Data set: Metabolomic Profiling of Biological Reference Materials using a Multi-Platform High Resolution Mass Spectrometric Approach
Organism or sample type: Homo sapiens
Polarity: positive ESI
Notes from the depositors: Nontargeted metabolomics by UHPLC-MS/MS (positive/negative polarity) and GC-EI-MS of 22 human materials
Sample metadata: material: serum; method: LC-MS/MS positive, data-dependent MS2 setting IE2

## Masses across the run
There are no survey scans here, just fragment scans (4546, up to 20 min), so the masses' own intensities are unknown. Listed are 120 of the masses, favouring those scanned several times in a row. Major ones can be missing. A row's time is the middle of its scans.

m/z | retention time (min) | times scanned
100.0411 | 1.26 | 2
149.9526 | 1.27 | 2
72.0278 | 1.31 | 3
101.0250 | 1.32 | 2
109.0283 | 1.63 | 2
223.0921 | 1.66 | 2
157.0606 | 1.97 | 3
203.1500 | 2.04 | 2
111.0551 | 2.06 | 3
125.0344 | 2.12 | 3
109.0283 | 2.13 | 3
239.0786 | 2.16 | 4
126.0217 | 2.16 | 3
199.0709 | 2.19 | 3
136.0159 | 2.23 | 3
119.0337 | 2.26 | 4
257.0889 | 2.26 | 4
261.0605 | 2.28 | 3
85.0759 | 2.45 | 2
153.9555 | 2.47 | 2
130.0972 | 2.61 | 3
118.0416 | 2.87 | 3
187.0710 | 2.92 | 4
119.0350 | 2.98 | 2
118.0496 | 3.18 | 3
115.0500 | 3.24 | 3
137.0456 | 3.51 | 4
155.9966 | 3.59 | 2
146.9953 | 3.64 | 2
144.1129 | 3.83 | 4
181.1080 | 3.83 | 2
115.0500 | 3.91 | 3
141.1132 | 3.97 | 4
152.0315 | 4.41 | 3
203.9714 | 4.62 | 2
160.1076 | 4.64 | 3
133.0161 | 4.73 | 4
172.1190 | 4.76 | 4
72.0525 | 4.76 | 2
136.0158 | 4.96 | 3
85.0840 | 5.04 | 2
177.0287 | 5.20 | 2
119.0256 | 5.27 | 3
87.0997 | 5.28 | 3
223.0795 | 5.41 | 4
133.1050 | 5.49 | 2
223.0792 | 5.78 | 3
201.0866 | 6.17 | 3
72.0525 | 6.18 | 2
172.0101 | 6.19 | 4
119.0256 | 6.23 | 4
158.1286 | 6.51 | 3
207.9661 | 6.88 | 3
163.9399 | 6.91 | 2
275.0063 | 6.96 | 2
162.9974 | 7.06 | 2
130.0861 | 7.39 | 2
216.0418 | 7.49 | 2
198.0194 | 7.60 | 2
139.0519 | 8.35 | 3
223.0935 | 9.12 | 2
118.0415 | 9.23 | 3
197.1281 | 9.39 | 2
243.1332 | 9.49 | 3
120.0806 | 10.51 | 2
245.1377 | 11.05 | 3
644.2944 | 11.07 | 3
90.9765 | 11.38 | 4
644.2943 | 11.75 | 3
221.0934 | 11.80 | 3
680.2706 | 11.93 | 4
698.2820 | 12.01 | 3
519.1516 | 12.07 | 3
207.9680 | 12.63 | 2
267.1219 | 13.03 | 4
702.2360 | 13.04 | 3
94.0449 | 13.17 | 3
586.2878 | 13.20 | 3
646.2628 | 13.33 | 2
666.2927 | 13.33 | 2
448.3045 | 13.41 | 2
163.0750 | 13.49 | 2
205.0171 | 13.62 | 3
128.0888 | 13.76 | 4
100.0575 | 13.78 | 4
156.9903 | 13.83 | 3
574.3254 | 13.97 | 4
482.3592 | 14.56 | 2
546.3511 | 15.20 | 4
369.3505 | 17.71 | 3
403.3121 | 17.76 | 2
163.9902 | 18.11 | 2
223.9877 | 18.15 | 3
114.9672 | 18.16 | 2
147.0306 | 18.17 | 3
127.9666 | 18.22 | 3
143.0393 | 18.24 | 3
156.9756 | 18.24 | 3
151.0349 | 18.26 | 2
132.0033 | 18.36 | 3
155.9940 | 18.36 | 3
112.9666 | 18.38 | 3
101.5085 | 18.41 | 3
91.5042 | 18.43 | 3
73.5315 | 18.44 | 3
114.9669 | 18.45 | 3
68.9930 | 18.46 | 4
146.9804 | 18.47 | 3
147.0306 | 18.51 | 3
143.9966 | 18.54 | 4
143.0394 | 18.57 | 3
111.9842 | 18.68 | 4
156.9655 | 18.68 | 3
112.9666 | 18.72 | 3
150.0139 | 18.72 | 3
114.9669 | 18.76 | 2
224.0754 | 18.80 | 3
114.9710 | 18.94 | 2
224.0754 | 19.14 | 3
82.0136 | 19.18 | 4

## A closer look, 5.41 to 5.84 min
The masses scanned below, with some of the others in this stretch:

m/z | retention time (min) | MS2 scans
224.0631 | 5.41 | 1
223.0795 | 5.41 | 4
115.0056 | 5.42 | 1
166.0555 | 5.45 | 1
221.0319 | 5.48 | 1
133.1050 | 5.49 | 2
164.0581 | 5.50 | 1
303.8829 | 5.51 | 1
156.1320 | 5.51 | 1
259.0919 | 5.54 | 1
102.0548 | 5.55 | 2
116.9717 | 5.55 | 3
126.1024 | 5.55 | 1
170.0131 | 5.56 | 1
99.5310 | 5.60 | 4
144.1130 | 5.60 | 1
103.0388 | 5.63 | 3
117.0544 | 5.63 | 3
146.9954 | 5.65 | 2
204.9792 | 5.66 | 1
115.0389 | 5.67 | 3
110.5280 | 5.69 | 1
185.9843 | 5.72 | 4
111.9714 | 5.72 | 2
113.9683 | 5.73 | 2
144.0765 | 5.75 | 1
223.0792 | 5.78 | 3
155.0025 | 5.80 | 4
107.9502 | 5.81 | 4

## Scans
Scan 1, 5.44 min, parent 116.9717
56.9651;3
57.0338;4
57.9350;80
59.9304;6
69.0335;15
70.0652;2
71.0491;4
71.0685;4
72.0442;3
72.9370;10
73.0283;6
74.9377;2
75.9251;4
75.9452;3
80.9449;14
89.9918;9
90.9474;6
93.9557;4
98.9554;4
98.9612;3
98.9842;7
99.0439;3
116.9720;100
Reads as inorganic or metal-containing ion. Estimated probability 0.80.

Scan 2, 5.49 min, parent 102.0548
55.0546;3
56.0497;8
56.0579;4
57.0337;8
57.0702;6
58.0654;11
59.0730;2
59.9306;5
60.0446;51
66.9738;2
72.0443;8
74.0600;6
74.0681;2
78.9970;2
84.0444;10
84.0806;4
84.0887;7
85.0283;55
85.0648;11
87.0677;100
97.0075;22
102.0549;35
The ion is C4H8NO2+.

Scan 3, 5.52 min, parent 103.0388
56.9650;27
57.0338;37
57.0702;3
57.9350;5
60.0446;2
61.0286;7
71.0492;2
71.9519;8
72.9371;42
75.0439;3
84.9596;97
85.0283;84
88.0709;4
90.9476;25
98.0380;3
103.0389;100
Likely formula C4H6O3 ([M+H]+, ion C4H7O3+).

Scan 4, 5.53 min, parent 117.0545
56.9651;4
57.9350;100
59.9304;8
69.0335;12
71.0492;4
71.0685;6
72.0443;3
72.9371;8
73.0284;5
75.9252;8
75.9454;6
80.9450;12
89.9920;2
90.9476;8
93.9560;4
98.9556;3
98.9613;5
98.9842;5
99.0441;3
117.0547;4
Likely formula C5H8O3 ([M+H]+, ion C5H9O3+).

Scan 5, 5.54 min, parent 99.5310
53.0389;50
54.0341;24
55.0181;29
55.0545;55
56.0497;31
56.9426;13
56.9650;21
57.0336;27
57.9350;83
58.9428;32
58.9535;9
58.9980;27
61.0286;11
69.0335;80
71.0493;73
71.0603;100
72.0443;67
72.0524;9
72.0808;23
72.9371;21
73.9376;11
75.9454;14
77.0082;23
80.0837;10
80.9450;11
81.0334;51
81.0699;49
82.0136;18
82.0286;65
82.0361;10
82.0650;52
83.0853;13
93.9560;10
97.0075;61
No annotation.

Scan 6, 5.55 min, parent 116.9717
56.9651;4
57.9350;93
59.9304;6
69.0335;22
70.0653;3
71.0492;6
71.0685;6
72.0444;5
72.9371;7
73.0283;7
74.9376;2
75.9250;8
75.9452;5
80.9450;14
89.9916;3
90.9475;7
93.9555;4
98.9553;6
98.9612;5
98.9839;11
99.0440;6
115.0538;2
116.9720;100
Reads as inorganic or metal-containing ion. Estimated probability 0.80.

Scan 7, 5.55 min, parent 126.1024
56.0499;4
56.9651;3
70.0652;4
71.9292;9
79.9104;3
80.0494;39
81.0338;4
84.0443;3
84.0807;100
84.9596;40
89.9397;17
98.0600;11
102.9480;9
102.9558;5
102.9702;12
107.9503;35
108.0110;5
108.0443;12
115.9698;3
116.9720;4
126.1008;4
Tentative composition C6H12N3+. Another ion of the same compound would help confirm this. Estimated probability 0.75.
Peak assignments:
84.0807 C5H10N+ (loss of CH2N2)
80.0494 C5H6N+ (loss of CH6N2)
56.0499 C3H6N+ (loss of C3H6N2)

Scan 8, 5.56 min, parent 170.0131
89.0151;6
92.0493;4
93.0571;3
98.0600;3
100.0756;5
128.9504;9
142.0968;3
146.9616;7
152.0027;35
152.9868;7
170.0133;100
Tentative composition C5H10Cl2NO+. Estimated probability 0.81.
Peak assignments:
170.0133 C5H10Cl2NO+ precursor
152.9868 C5H7Cl2O+ (loss of NH3)
152.0027 C5H8Cl2N+ (loss of H2O)
100.0756 C5H10NO+ (loss of Cl2)
89.0151 C4H6Cl+ (loss of CH4ClNO)
Chance of each structure for C5H9Cl2NO [M+H]+:
0.05 3-amino-1,1-dichloro-3-methylbutan-2-one, CC(C)(N)C(=O)C(Cl)Cl
0.04 3-amino-1,1-dichloropentan-2-one, CCC(N)C(=O)C(Cl)Cl
0.04 5-amino-2-chloropentanoyl chloride, NCCCC(Cl)C(=O)Cl
0.87 none of these

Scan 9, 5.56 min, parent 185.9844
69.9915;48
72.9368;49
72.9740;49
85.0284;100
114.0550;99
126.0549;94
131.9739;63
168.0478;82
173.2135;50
Likely iron adduct ion: FeC5H8NO3+. A better scan would help confirm this. Estimated probability 0.89.

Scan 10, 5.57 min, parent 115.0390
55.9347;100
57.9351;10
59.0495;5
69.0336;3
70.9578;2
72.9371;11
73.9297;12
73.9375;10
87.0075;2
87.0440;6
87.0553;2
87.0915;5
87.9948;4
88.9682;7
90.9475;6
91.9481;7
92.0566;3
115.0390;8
The ion is C5H7O3+. A better scan would help confirm this. Some main peaks are unassigned, so the spectrum may be mixed.

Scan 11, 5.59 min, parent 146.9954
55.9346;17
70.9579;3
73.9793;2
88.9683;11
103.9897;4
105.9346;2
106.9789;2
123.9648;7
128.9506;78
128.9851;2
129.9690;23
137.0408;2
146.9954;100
The ion is C4H4ClN2O2+.

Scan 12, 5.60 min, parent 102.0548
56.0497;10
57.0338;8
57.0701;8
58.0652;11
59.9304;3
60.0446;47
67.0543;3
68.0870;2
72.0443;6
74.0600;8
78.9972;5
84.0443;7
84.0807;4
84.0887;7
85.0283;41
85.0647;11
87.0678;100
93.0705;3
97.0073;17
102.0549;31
The ion is C4H8NO2+.

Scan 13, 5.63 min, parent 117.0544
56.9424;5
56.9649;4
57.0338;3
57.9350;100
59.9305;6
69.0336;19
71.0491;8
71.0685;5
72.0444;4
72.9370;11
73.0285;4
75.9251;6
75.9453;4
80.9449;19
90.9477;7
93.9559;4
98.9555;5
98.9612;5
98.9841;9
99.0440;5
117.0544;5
Likely formula C5H8O3 ([M+H]+, ion C5H9O3+).

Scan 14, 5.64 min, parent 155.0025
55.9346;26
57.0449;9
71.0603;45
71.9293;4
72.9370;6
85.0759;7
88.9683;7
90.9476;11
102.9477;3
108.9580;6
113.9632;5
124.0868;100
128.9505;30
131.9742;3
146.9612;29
Reads as inorganic or metal-containing ion. Estimated probability 0.80.

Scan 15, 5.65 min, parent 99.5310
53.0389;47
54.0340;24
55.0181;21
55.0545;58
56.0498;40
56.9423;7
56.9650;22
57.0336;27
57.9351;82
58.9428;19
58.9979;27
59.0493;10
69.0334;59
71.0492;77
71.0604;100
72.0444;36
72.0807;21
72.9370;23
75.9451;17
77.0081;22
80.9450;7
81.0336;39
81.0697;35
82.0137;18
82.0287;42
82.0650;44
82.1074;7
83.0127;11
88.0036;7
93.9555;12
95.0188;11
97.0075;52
Not annotated.

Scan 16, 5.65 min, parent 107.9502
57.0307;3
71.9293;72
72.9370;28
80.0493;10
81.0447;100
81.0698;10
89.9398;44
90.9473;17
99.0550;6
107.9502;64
Reads as inorganic or metal-containing ion. Estimated probability 0.80.

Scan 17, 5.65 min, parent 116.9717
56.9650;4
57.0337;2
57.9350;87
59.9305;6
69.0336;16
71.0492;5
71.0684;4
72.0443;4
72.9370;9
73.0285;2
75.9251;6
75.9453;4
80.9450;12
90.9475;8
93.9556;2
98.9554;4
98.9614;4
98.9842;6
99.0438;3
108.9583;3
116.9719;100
Reads as inorganic or metal-containing ion. Estimated probability 0.80.

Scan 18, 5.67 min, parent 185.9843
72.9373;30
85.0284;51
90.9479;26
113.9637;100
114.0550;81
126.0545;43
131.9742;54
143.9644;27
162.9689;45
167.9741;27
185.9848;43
Likely iron adduct ion: FeC5H8NO3+. Estimated probability 0.91.

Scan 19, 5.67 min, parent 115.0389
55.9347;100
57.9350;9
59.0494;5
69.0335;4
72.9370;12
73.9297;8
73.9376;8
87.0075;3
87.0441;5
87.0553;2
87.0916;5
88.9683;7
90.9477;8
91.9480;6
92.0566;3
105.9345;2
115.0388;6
The ion is C5H7O3+. A better scan would help confirm this. Some main peaks are unassigned, so the spectrum may be mixed.

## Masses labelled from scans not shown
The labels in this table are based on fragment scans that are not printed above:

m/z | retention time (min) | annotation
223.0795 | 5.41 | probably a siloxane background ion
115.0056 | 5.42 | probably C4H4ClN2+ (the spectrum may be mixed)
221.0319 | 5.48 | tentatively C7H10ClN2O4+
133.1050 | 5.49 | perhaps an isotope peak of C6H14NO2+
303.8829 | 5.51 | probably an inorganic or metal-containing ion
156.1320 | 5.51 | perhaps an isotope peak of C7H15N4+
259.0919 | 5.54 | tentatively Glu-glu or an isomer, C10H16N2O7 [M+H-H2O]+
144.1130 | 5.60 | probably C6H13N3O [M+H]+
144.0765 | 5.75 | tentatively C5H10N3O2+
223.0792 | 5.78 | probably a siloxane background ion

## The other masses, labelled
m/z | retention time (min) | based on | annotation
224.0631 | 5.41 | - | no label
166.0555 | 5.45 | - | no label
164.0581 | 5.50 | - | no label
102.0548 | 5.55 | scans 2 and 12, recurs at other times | probably C4H8NO2+ (perhaps background, or a peak's tail)
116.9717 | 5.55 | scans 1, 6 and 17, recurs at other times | probably an inorganic or metal-containing ion (perhaps background, or a peak's tail)
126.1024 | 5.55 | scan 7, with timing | probably [M+H-H2O]+ of the molecule that gives 144.1130 (C6H13N3O)
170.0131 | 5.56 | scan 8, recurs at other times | tentatively C5H10Cl2NO+ (perhaps background, or a peak's tail)
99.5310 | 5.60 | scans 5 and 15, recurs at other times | no label (perhaps background, or a peak's tail)
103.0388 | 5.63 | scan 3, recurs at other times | probably C4H6O3 [M+H]+ (perhaps background, or a peak's tail)
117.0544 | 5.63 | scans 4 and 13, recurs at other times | probably C5H8O3 [M+H]+ (perhaps background, or a peak's tail)
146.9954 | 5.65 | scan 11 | probably C4H4ClN2O2+
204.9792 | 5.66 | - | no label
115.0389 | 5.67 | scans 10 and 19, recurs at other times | probably C5H7O3+ (the spectrum may be mixed) (perhaps background, or a peak's tail)
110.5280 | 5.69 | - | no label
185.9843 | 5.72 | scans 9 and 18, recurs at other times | probably an iron adduct ion (perhaps background, or a peak's tail)
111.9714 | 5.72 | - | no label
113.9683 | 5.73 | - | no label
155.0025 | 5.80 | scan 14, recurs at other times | probably an inorganic or metal-containing ion (perhaps background, or a peak's tail)
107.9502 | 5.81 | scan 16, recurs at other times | probably an inorganic or metal-containing ion (perhaps background, or a peak's tail)

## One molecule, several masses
- At 5.60 min, 2 masses probably come from one molecule, C6H13N3O: 144.1130 [M+H]+ and 126.1024 [M+H-H2O]+.